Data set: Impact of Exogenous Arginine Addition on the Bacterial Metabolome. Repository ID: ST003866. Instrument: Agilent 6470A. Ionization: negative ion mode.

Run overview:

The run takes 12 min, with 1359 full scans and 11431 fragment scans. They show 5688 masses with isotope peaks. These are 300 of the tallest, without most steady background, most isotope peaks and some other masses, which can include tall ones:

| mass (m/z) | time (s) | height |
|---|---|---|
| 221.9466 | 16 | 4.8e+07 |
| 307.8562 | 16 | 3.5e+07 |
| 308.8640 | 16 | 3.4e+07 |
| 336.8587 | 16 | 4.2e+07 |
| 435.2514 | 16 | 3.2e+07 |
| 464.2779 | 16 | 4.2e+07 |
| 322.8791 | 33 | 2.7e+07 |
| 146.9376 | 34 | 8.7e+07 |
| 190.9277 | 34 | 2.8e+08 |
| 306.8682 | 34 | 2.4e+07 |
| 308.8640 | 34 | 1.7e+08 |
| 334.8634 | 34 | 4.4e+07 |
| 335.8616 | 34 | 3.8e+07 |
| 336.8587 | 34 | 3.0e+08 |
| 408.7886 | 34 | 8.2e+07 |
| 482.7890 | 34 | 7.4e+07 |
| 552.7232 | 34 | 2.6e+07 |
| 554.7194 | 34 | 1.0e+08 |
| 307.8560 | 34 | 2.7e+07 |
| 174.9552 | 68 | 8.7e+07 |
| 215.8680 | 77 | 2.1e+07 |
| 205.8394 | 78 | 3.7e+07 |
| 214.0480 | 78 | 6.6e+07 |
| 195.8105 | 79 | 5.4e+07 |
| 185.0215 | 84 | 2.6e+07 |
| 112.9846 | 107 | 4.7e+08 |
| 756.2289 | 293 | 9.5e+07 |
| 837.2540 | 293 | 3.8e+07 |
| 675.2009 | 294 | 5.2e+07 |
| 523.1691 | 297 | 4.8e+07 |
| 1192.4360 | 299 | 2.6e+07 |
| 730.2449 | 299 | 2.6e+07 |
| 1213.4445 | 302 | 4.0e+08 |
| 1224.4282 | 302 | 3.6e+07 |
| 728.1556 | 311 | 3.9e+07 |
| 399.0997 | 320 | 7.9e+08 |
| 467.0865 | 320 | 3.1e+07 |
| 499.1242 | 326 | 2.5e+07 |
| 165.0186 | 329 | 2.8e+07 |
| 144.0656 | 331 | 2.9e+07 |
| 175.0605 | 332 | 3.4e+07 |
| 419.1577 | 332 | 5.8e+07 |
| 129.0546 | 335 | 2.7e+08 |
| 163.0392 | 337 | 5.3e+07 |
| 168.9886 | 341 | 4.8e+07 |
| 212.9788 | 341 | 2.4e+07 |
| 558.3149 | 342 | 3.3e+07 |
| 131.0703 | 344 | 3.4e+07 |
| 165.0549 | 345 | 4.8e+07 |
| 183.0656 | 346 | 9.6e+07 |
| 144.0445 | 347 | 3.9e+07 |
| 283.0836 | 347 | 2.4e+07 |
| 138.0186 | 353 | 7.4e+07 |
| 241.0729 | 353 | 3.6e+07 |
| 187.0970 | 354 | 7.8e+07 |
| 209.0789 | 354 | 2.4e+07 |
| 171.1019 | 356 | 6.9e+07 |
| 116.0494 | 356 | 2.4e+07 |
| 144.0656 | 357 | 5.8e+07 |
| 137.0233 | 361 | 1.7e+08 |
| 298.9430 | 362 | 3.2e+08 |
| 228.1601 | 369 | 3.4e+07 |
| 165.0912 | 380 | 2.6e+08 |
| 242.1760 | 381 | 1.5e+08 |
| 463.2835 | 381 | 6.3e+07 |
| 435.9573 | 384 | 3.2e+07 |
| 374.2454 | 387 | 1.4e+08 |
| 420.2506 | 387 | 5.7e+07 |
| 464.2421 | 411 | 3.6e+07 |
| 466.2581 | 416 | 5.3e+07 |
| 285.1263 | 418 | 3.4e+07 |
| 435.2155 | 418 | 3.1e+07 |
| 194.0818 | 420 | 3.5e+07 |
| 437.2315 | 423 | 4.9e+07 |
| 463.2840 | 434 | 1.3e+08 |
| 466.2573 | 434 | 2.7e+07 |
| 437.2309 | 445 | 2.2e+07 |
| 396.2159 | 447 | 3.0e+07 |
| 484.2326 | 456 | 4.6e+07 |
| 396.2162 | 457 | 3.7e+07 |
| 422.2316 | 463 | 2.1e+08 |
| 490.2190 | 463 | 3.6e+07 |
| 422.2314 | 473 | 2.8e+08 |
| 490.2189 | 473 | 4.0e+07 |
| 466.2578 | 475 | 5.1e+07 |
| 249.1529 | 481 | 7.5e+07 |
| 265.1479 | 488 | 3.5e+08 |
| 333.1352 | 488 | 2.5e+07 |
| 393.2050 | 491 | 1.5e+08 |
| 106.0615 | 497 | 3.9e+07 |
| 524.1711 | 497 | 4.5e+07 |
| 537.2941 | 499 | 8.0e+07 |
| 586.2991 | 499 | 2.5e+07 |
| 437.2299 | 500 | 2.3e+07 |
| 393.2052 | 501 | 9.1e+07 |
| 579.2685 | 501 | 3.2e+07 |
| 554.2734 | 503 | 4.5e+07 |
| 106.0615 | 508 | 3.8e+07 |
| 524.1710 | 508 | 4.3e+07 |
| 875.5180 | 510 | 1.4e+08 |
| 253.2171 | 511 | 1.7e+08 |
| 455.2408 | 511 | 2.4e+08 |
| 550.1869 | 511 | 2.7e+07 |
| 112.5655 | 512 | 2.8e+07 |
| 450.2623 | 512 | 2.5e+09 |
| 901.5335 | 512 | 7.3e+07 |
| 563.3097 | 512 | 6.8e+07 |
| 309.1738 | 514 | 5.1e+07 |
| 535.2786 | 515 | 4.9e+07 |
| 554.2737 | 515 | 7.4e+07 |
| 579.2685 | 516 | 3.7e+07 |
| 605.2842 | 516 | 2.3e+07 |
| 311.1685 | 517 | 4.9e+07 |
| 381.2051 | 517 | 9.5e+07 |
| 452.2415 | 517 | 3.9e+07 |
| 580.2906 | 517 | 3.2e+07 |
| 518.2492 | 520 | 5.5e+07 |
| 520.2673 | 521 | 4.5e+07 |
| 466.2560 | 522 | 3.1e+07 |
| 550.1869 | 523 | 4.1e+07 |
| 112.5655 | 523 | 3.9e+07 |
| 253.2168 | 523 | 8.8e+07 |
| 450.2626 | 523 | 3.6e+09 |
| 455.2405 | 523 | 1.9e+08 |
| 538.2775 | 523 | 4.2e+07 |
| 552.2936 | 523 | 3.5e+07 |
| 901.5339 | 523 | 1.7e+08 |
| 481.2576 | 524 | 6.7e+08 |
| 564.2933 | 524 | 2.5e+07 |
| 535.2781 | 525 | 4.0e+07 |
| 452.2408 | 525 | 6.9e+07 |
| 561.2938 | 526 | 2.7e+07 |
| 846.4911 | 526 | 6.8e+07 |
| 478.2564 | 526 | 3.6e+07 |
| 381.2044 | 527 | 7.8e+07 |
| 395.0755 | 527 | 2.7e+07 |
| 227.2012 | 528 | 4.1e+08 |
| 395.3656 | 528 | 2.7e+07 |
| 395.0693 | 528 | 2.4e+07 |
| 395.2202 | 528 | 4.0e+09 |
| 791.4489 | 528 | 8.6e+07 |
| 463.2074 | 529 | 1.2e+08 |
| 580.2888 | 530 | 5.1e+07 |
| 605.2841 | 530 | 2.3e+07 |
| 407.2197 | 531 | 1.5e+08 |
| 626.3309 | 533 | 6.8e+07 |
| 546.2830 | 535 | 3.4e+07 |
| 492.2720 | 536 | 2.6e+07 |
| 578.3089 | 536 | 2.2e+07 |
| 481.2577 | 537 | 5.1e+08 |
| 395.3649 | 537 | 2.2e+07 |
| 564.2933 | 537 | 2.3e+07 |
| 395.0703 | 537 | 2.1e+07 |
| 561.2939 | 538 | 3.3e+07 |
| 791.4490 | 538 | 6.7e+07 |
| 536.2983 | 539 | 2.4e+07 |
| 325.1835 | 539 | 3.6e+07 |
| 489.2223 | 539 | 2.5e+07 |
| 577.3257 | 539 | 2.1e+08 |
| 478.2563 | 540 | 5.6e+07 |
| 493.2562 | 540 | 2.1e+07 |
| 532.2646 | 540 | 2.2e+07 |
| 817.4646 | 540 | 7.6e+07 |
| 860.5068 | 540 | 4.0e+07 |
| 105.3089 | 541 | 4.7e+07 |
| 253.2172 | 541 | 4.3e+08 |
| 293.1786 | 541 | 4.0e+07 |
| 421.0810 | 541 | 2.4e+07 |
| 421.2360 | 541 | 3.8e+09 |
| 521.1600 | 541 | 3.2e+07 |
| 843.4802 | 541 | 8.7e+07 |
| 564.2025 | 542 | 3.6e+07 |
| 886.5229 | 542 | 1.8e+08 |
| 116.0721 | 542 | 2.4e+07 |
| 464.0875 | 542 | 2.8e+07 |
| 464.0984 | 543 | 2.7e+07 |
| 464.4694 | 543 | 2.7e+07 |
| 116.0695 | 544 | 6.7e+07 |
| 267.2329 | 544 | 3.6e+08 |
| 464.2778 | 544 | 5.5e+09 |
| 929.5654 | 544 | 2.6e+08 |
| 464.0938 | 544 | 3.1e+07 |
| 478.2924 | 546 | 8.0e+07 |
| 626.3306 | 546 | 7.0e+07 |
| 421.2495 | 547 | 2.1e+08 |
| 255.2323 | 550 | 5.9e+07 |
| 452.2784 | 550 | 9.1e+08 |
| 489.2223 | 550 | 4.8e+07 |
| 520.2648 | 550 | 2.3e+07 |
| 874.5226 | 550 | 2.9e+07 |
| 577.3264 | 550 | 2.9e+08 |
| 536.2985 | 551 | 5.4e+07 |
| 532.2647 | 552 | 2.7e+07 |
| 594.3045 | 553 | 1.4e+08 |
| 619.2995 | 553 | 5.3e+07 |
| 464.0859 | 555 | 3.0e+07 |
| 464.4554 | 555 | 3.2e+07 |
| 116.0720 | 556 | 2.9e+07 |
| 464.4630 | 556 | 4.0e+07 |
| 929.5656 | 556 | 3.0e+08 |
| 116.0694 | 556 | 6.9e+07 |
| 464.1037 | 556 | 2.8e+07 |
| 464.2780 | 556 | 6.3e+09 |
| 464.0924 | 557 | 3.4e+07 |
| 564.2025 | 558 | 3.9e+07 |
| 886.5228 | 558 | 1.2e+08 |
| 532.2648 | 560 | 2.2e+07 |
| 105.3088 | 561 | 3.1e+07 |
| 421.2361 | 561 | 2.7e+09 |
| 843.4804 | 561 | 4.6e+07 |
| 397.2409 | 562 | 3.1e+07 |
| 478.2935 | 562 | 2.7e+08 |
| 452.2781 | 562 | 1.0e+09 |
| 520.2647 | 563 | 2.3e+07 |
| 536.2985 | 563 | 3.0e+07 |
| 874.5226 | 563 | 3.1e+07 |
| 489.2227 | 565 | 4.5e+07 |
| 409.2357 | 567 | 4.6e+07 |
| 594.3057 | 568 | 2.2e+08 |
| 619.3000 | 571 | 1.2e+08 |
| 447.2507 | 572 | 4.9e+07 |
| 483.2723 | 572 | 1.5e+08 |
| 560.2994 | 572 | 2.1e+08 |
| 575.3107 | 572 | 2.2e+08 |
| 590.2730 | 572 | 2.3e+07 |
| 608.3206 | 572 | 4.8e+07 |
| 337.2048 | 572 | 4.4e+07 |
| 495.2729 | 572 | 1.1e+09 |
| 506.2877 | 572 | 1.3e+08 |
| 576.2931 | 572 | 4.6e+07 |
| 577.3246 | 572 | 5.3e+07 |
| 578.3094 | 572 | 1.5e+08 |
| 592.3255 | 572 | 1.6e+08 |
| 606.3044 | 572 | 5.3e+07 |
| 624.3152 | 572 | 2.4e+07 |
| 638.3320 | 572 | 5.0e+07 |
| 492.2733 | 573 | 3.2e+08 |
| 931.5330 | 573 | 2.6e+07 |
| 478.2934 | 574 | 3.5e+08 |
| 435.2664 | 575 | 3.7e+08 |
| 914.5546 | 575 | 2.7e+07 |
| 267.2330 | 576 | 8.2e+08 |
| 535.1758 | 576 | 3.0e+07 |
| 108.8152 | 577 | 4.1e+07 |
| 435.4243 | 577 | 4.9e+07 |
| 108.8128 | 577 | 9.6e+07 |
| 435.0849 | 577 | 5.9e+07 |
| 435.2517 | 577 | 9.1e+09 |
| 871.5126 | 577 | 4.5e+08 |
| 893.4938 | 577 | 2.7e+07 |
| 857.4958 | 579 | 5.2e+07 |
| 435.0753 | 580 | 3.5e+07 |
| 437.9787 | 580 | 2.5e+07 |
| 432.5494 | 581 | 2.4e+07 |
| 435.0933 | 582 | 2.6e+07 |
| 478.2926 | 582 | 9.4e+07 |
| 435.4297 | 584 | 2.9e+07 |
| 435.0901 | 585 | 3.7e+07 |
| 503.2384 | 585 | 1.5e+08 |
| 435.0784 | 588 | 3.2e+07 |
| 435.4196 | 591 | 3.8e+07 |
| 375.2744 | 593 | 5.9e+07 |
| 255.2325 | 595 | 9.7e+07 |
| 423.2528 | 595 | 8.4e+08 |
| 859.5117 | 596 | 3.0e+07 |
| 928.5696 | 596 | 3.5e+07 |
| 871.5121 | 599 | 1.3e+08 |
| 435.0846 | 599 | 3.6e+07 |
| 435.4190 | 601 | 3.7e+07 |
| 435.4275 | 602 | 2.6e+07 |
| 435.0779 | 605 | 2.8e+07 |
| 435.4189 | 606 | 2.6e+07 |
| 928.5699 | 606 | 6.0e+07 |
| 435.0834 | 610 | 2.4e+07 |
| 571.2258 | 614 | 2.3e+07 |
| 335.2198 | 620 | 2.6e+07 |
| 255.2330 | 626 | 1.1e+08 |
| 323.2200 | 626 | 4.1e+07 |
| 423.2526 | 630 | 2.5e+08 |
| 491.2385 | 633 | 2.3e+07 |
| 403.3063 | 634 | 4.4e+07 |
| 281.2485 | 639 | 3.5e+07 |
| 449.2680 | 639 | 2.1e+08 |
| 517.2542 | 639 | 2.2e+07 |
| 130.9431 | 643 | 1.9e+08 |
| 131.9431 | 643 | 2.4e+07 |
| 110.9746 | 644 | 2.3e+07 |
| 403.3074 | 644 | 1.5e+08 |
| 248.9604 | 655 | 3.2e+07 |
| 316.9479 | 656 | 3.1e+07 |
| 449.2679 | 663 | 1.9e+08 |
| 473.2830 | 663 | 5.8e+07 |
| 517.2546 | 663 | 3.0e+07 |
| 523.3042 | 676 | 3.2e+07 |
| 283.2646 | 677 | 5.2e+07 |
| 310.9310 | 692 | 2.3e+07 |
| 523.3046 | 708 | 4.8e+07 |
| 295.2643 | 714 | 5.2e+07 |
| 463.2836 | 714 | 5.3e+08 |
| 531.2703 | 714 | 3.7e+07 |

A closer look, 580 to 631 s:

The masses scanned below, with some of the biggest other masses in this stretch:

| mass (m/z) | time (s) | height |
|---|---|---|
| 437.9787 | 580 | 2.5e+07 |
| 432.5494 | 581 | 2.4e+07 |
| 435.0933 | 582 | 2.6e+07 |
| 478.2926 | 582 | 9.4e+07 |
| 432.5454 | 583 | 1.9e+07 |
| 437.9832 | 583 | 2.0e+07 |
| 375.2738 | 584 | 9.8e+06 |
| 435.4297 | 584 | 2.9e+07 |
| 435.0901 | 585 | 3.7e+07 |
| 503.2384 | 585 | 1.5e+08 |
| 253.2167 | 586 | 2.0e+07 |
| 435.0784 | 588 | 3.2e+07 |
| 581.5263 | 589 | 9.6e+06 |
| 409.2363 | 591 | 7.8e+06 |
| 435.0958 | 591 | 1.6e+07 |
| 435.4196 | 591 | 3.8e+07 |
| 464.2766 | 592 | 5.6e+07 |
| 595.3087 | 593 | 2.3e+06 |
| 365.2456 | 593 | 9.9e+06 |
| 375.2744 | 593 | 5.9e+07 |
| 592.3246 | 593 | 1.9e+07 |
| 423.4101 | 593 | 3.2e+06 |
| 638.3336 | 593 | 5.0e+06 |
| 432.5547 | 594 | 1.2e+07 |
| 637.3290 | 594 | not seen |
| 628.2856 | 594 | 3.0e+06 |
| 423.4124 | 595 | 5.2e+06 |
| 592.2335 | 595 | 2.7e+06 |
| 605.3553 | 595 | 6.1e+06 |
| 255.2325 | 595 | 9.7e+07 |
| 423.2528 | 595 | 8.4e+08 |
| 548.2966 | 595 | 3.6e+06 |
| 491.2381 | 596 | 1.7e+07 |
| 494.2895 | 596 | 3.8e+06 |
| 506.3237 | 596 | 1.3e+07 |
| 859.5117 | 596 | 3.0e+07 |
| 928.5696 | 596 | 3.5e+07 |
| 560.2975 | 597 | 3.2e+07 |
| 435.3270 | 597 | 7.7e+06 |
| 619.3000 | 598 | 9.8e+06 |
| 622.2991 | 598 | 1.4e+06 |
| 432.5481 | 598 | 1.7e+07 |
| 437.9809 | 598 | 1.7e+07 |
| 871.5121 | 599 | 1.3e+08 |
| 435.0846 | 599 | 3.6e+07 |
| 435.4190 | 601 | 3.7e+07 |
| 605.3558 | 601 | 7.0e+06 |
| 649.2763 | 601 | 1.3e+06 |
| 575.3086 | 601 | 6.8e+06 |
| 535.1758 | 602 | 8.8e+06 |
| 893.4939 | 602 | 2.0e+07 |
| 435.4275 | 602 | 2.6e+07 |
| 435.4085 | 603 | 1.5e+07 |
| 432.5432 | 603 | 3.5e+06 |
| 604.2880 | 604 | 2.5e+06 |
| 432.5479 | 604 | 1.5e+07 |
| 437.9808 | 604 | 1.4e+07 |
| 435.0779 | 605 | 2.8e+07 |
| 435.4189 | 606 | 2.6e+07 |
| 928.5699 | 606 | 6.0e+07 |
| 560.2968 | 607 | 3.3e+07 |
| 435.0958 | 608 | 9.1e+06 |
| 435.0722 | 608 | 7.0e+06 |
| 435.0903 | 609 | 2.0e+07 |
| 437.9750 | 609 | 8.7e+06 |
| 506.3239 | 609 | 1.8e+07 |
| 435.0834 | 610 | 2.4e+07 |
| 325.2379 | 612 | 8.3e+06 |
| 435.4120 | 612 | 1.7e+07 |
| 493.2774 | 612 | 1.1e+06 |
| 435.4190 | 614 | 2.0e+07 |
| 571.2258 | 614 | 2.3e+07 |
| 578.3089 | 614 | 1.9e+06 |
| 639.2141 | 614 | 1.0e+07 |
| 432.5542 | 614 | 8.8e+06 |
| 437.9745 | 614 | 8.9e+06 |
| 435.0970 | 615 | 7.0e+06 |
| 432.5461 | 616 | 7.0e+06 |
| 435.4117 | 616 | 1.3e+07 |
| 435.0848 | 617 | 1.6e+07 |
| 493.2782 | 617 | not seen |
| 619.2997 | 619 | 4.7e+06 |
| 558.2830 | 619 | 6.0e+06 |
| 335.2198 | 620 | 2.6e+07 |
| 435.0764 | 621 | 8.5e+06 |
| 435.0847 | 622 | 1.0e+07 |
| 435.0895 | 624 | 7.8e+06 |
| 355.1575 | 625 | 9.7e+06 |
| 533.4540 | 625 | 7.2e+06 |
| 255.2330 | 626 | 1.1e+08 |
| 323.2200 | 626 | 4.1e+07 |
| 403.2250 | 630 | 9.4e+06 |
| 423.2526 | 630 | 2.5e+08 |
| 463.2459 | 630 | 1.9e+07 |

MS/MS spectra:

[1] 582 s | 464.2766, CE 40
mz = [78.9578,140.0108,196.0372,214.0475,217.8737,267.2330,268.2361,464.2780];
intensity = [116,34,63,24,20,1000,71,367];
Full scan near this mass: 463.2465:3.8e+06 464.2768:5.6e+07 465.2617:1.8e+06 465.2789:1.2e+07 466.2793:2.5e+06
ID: Level 3: LPE 17:1 | C22H44NO7P | [M-H]-.
Annotated peaks:
  78.9578: O3P-
  196.0372: C5H11NO5P-
  464.2780: precursor

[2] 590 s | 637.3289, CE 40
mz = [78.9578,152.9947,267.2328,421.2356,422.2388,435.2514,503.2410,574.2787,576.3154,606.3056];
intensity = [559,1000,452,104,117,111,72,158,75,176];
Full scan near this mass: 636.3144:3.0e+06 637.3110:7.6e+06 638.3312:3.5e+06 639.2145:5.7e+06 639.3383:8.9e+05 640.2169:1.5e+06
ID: Tentative formulas, best first: C29H54N2O9PS-, score 0.10.

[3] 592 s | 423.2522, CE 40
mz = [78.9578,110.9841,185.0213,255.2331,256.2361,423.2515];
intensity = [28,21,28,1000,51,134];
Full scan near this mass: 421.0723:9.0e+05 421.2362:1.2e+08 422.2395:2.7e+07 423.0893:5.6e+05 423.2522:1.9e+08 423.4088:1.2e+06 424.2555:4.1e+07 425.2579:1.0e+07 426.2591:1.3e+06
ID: Tentative composition C20H40O7P-. This ion alone may not settle the call.

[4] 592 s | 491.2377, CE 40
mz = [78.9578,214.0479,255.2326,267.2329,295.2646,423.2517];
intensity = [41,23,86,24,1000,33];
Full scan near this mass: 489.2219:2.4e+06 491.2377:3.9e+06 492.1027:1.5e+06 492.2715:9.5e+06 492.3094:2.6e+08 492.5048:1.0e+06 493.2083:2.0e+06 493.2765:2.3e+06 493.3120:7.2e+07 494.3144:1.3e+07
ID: The ion is C21H41NaO9P-. This ion alone may not settle the call.

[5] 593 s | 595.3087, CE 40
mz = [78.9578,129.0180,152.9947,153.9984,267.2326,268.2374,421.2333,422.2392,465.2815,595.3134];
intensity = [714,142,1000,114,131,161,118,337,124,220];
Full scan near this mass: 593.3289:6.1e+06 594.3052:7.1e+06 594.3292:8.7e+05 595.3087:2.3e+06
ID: C27H49NO11P-; most likely C27H50NO11P as [M-H]-. No structure assigned. The selected precursor is its M+1 isotope peak.

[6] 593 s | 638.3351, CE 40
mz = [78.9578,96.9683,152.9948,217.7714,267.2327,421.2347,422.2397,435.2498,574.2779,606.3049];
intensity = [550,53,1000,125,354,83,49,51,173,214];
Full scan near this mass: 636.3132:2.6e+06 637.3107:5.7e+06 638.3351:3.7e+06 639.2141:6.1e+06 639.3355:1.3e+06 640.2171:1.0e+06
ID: Tentative composition C29H53NO12P-. This ion alone may not settle the call.
Annotated peaks:
  78.9578: O3P-
  96.9683: H2O4P-
  152.9948: C3H6O5P-
  267.2327: C17H31O2-
  421.2347: C20H38O7P-
  435.2498: C21H40O7P-
  574.2779: C27H45NO10P-
  606.3049: C28H49NO11P- (loss of CH4O)

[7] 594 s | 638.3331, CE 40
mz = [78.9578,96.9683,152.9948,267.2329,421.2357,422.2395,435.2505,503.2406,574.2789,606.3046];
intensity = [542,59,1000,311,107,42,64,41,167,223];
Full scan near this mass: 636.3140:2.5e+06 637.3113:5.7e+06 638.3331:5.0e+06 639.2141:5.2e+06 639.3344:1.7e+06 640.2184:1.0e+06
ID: Tentative composition C29H53NO12P-. Class: Glycerophospholipids. This ion alone may not settle the call.
Annotated peaks:
  78.9578: O3P-
  96.9683: H2O4P-
  152.9948: C3H6O5P-
  267.2329: C17H31O2-
  421.2357: C20H38O7P-
  435.2505: C21H40O7P-
  606.3046: C28H49NO11P- (loss of CH4O)

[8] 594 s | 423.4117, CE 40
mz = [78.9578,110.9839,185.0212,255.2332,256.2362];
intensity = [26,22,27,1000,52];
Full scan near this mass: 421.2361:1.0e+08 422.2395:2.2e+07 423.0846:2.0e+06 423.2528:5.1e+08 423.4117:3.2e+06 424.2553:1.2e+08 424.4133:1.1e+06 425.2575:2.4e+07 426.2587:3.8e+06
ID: Tentative composition C28H53O2-. The selected precursor is its M+2 isotope peak. The spectrum may be mixed.

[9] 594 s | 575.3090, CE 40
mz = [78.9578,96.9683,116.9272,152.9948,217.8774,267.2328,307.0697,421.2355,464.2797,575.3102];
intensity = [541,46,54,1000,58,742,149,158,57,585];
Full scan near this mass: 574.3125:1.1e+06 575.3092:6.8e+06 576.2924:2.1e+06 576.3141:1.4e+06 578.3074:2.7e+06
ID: Tentative composition C27H48N2O9P-.
Annotated peaks:
  78.9578: O3P-
  96.9683: H2O4P-
  152.9948: C3H6O5P-
  267.2328: C17H31O2-
  575.3102: precursor

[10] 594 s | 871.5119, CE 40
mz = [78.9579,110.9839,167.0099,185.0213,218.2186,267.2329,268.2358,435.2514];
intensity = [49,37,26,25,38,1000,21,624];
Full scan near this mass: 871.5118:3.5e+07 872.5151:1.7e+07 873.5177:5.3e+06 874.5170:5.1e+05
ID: Tentative composition C42H81O14P2-. This ion alone may not settle the call.
Annotated peaks:
  78.9579: O3P-
  267.2329: C17H31O2-

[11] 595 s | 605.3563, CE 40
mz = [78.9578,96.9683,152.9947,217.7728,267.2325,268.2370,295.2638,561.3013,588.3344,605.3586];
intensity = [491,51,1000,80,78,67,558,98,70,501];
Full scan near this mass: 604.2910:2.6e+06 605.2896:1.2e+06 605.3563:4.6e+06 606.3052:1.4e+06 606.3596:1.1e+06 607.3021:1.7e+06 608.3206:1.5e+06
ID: Tentative formulas, best first: C24H54N4O11P-, score 0.24.

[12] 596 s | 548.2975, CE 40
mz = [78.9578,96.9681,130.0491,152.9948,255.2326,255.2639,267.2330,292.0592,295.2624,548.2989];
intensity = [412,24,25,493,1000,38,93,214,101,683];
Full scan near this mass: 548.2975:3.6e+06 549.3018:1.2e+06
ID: Tentative formulas, best first: C26H47NO9P-, score 0.76. If right, neutral C26H48NO9P, [M-H]-. Under C26H47NO9P-: peaks explained: 295.2624 C19H35O2-, 255.2326 C16H31O2-, 152.9948 C3H6O5P-, 78.9578 O3P-.

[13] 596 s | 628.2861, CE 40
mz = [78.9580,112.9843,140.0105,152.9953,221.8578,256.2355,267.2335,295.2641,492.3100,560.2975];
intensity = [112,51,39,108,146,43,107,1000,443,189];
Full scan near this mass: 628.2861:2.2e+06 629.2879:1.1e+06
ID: Tentative composition C28H48NNaO11P-. This ion alone may not settle the call.
Annotated peaks:
  78.9580: O3P-
  112.9843: C2H2NaO4-
  295.2641: C19H35O2-
  560.2975: C27H47NO9P- (loss of CHNaO2)

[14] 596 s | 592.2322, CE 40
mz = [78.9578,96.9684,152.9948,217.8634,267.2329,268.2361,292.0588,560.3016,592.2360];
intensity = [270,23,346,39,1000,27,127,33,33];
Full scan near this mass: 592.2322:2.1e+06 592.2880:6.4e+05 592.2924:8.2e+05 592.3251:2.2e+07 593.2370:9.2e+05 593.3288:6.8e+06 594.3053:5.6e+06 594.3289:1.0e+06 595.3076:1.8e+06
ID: Tentative formulas, best first: C29H39NO10P-, score 0.29. The spectrum may be mixed.

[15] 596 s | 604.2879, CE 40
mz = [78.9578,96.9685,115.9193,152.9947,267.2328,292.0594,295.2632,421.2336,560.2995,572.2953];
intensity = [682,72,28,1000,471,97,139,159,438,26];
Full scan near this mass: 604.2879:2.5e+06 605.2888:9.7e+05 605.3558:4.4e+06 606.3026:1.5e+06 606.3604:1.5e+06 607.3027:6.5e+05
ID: Tentative composition C28H47NO11P-.
Annotated peaks:
  78.9578: O3P-
  96.9685: H2O4P-
  152.9947: C3H6O5P-
  267.2328: C17H31O2-
  292.0594: C17H10NO4-
  295.2632: C19H35O2-

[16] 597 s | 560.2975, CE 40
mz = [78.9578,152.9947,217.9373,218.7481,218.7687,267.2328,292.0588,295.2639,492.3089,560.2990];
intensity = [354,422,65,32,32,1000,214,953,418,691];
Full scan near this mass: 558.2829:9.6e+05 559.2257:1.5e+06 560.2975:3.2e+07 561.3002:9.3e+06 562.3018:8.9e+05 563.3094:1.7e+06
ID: The ion is C27H47NO9P-. This scan alone may not settle the call.
Annotated peaks:
  78.9578: O3P-
  152.9947: C3H6O5P-
  267.2328: C17H31O2-
  295.2639: C19H35O2-
  560.2990: precursor

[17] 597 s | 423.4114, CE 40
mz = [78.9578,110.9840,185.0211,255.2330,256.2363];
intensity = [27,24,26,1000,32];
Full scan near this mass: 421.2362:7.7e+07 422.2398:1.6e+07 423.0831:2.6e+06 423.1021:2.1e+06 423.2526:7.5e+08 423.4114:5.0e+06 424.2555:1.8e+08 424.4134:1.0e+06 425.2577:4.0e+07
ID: Tentative composition C28H53O2-. The selected precursor is its M+2 isotope peak. The spectrum may be mixed.

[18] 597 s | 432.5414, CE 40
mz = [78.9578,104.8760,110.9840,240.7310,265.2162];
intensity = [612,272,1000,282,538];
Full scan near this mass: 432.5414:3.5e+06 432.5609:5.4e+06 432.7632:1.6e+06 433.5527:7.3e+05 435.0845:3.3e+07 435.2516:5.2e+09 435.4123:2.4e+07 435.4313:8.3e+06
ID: Likely inorganic or metal-containing ion. The spectrum may be mixed.

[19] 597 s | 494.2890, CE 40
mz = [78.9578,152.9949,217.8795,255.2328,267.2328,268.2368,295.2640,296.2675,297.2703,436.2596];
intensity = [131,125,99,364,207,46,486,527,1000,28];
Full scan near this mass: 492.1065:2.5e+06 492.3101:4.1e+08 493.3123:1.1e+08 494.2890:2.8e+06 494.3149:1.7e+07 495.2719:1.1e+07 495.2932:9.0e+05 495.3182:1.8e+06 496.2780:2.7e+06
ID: C23H45NO8P-; most likely C23H46NO8P as [M-H]-. No structure assigned. This scan alone may not settle the call. The spectrum may be mixed.
Ranked candidates for C23H46NO8P [M-H]-:
  CCCCCCCC=CCCCCCCCC(=O)OCC(O)COP(=O)(O)OCC(N)CO (in silico) 0.13
  CCCCCCC1CC1CCCCCCCC(=O)OCC(O)COP(=O)(O)OCC(N)CO (in silico) 0.03
  other 0.84
Annotated peaks:
  78.9578: O3P-
  152.9949: C3H6O5P-
  255.2328: C16H31O2-
  267.2328: C17H31O2-
  295.2640: C19H35O2-

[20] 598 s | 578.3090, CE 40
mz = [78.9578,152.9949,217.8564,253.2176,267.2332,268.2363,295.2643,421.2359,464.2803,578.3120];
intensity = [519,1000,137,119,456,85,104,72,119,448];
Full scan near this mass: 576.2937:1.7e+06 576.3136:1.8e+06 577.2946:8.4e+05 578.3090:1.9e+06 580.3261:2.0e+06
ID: C27H49NO10P-; most likely C27H50NO10P as [M-H]-. No structure assigned. Class: Glycerophospholipids. This scan alone may not settle the call.
Ranked candidates for C27H50NO10P [M-H]-:
  CCCCCCCC=CCCCCCCCC(=O)OCC(O)COP(=O)(O)OCC(NC(=O)CCC)C(=O)O 0.11
  other 0.89
Annotated peaks:
  78.9578: O3P-
  152.9949: C3H6O5P-
  421.2359: C20H38O7P-
  578.3120: precursor

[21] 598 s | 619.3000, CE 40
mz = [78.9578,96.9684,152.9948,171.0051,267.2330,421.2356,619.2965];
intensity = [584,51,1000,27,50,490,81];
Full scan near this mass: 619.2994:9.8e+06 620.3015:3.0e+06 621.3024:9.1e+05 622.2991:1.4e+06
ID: Tentative formulas, best first: C33H48O9P-, score 0.22.

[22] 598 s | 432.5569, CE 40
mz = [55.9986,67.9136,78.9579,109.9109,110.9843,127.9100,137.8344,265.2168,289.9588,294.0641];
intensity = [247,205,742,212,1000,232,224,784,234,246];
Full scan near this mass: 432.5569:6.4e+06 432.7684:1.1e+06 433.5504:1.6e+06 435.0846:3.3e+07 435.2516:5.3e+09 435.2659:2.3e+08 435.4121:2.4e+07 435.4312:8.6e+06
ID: Likely inorganic or metal-containing ion.

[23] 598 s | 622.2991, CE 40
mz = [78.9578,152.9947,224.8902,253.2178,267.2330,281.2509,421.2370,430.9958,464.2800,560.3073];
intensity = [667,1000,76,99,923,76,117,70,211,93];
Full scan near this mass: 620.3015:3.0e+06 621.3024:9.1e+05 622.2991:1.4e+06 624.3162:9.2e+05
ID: Tentative composition C28H49NO12P-.
Annotated peaks:
  78.9578: O3P-
  152.9947: C3H6O5P-
  421.2370: C27H33O4-

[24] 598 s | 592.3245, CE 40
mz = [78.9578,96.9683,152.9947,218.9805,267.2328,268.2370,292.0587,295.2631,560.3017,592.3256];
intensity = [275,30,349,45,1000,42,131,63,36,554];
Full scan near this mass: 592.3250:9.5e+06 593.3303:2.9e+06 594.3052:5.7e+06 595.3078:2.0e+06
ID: C28H51NO10P-; most likely C28H52NO10P as [M-H]-. No structure assigned.
Ranked candidates for C28H52NO10P [M-H]-:
  CCCCCCCC=CCCCCCCCC(=O)OCC(O)COP(=O)(O)OCC(NC(=O)CCCC)C(=O)O 0.28
  CCCCCCCC=CCCCCCCCC(=O)NC(COP(=O)(O)OCC(O)COC(=O)CCCC)C(=O)O 0.07
  CCCCCCCCC=CCCCCCCCC(=O)OCC(O)COP(=O)(O)OCC(NC(=O)CCC)C(=O)O 0.05
  CCCCCCC=CCCCCCCCC(=O)OCC(O)COP(=O)(O)OCC(NC(=O)CCCCC)C(=O)O 0.03
  other 0.57
Annotated peaks:
  78.9578: O3P-
  152.9947: C3H6O5P-
  267.2328: C17H31O2-
  295.2631: C19H35O2-
  592.3256: precursor

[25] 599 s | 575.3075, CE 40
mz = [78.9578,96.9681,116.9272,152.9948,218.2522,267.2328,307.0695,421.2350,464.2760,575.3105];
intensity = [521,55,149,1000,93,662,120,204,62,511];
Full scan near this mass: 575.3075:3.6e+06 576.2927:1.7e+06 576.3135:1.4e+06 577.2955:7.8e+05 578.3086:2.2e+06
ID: Tentative composition C27H48N2O9P-.
Annotated peaks:
  78.9578: O3P-
  96.9681: H2O4P-
  152.9948: C3H6O5P-
  267.2328: C17H31O2-
  421.2350: C20H38O7P-
  464.2760: C22H43NO7P-
  575.3105: precursor

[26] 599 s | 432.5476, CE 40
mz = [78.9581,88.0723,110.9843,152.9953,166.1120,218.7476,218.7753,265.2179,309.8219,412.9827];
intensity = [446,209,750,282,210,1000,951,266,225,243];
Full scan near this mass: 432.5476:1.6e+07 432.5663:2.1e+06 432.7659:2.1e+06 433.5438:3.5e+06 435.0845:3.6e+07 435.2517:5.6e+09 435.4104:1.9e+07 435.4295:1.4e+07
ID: Likely inorganic or metal-containing ion.

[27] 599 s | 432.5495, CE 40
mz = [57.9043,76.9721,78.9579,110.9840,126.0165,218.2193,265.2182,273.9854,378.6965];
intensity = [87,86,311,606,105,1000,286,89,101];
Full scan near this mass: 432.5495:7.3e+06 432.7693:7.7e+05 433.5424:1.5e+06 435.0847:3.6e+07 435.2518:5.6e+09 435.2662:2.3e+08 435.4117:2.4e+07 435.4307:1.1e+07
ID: Likely inorganic or metal-containing ion. This scan alone may not settle the call.

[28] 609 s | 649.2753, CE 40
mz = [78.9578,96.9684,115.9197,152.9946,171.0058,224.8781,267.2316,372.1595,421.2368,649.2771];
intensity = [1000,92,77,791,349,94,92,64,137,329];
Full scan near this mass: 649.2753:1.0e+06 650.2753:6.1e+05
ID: Tentative formulas, best first: C33H46O11P-, score 0.24.

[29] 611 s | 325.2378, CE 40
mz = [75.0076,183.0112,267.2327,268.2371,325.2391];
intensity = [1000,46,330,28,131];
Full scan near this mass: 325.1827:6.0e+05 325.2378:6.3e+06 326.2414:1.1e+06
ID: A weak lead: FA 17:1 ester of glycolic acid, C19H34O4, [M-H]-.
Annotated peaks:
  75.0076: C2H3O3-
  267.2327: C17H31O2- (loss of C2H2O2)
  325.2391: precursor

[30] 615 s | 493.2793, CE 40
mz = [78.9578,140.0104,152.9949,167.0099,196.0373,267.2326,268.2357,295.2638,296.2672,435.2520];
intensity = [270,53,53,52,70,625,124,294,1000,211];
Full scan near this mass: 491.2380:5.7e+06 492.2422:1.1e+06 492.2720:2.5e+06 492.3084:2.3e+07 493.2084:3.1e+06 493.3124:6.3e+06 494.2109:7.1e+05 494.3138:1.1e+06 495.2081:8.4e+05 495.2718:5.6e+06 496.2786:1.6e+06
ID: Tentative composition C23H43NO8P-. The selected precursor is its M+1 isotope peak.

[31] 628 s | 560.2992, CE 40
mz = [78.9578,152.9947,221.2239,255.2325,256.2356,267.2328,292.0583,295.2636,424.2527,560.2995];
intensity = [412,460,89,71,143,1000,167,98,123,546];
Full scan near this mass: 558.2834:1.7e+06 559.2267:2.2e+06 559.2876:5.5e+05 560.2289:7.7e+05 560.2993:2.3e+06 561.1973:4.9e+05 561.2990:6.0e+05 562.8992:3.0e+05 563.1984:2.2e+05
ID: C27H47NO9P-; most likely C27H48NO9P as [M-H]-. No structure assigned.
Annotated peaks:
  78.9578: O3P-
  152.9947: C3H6O5P-
  255.2325: C16H31O2-
  267.2328: C17H31O2-
  295.2636: C19H35O2-
  560.2995: precursor

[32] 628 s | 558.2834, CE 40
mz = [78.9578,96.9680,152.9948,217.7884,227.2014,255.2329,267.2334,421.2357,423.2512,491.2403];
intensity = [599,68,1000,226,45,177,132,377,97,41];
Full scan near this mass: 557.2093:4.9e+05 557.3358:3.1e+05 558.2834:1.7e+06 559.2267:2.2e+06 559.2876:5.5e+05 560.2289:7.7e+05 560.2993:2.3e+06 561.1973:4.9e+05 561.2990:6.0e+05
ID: A weak lead: LPS 21:4, C27H46NO9P, [M-H]-.
Annotated peaks:
  78.9578: O3P-
  96.9680: H2O4P-
  152.9948: C3H6O5P-
  227.2014: C14H27O2-
  255.2329: C16H31O2-
  491.2403: C23H40O9P- (loss of C4H5N)

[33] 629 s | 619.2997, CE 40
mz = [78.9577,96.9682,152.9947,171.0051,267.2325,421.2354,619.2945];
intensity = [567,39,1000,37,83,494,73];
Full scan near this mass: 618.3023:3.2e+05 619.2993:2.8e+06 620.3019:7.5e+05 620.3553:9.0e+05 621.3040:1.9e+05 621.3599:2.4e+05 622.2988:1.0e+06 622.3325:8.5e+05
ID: Tentative formulas, best first: C26H53O12P2-, score 0.52; C33H48O9P-, score 0.15. If right, neutral C26H54O12P2, [M-H]-. Under C26H53O12P2-: fragment formulas: 421.2354 C20H38O7P-, 267.2325 C17H31O2-, 152.9947 C3H6O5P-, 78.9577 O3P-.

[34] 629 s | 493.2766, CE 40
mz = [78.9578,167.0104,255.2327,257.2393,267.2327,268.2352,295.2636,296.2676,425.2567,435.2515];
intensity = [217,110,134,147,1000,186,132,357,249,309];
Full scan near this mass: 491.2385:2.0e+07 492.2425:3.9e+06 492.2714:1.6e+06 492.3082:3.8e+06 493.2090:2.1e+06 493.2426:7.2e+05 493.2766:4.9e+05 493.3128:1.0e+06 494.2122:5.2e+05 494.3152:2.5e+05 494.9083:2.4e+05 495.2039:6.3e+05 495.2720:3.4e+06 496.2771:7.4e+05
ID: [M-H]- of C23H44NO8P; a weak lead is CCCCCCC=CCCCCCCCC(=O)OCC(O)COP(=O)(O)OCCNC(C)=O or something close to it. The selected precursor is its M+1 isotope peak. The spectrum may be mixed.

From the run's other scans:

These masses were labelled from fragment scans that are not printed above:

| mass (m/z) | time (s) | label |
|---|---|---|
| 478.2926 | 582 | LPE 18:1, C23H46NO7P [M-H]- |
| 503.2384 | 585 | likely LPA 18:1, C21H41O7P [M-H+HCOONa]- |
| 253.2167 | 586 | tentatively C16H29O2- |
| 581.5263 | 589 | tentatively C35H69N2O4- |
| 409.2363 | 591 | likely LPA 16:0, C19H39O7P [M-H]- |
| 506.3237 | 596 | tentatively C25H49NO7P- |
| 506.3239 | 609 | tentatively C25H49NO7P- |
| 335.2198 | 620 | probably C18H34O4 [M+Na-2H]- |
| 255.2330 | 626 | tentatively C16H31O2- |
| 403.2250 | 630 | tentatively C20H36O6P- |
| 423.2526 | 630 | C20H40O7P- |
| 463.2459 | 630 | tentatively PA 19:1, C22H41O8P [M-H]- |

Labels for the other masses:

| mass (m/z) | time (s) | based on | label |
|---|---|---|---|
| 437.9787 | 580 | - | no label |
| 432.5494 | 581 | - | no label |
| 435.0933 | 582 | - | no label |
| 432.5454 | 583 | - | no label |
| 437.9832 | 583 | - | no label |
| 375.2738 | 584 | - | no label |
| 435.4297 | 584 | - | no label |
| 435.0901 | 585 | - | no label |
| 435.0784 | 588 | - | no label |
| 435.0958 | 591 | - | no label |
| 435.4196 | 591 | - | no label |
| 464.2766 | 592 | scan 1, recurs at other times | LPE 17:1, C22H44NO7P [M-H]- (perhaps background, or a peak's tail) |
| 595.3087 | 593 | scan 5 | perhaps an isotope peak of C27H49NO11P- |
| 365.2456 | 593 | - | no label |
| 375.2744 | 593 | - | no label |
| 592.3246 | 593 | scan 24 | probably C28H52NO10P [M-H]- |
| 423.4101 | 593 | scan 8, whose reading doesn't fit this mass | no label |
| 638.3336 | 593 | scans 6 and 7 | tentatively C29H53NO12P- |
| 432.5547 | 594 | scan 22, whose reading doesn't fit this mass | no label |
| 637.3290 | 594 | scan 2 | no label |
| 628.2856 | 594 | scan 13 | tentatively C28H48NNaO11P- |
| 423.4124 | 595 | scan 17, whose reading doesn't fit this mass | no label |
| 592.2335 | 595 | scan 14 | no label |
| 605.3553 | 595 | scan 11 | no label |
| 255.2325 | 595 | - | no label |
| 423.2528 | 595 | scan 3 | tentatively C20H40O7P- |
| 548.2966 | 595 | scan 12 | no label |
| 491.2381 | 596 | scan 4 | probably C21H41NaO9P- |
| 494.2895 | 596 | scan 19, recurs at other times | probably C23H46NO8P [M-H]- (the spectrum may be mixed) (perhaps background, or a peak's tail) |
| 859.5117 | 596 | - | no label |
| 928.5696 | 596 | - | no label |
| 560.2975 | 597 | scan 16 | probably C27H47NO9P- |
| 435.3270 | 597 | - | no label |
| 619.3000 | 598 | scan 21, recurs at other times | no label (perhaps background, or a peak's tail) |
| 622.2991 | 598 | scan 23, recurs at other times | tentatively C28H49NO12P- (perhaps background, or a peak's tail) |
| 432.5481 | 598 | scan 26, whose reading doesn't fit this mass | no label |
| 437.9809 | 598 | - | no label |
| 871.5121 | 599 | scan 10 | tentatively C42H81O14P2- |
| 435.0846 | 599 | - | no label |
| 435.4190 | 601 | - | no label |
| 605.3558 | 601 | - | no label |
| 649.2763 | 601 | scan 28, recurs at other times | no label (perhaps background, or a peak's tail) |
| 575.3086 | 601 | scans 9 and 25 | tentatively C27H48N2O9P- |
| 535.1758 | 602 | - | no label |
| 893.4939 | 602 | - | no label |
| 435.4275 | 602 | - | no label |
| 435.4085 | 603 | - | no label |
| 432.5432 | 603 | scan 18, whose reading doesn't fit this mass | no label |
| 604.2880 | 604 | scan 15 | tentatively C28H47NO11P- |
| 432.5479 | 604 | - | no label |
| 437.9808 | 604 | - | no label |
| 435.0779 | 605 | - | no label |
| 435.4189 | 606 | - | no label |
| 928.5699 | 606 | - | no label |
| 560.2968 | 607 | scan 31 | probably C27H48NO9P [M-H]- |
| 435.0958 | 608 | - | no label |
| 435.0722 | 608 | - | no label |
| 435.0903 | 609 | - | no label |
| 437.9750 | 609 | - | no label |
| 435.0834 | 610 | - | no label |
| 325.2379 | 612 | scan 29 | tentatively FA 17:1 ester of glycolic acid, C19H34O4 [M-H]- |
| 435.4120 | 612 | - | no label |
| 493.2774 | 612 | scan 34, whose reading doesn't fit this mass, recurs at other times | no label (perhaps background, or a peak's tail) |
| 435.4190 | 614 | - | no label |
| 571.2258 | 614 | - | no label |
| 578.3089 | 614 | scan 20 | probably C27H50NO10P [M-H]- |
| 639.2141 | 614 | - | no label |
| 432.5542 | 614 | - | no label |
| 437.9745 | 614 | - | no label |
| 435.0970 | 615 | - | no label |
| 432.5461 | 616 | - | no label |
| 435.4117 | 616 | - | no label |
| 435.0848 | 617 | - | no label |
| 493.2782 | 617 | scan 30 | perhaps an isotope peak of C23H43NO8P- (not in the survey scan, so doubtful) |
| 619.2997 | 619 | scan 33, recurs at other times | no label (perhaps background, or a peak's tail) |
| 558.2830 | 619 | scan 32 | tentatively LPS 21:4, C27H46NO9P [M-H]- |
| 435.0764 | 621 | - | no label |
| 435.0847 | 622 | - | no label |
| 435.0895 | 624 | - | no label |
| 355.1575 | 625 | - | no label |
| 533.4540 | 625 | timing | probably [2M+Na-2H]- of the molecule that gives 255.2330 (tentatively C16H32O2) |
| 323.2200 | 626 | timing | probably [M-H+HCOONa]- of the molecule that gives 255.2330 (tentatively C16H32O2) |

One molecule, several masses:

- At 626 s, 3 masses probably come from one molecule, C16H32O2: 255.2330 [M-H]-, 323.2200 [M-H+HCOONa]- and 533.4540 [2M+Na-2H]-.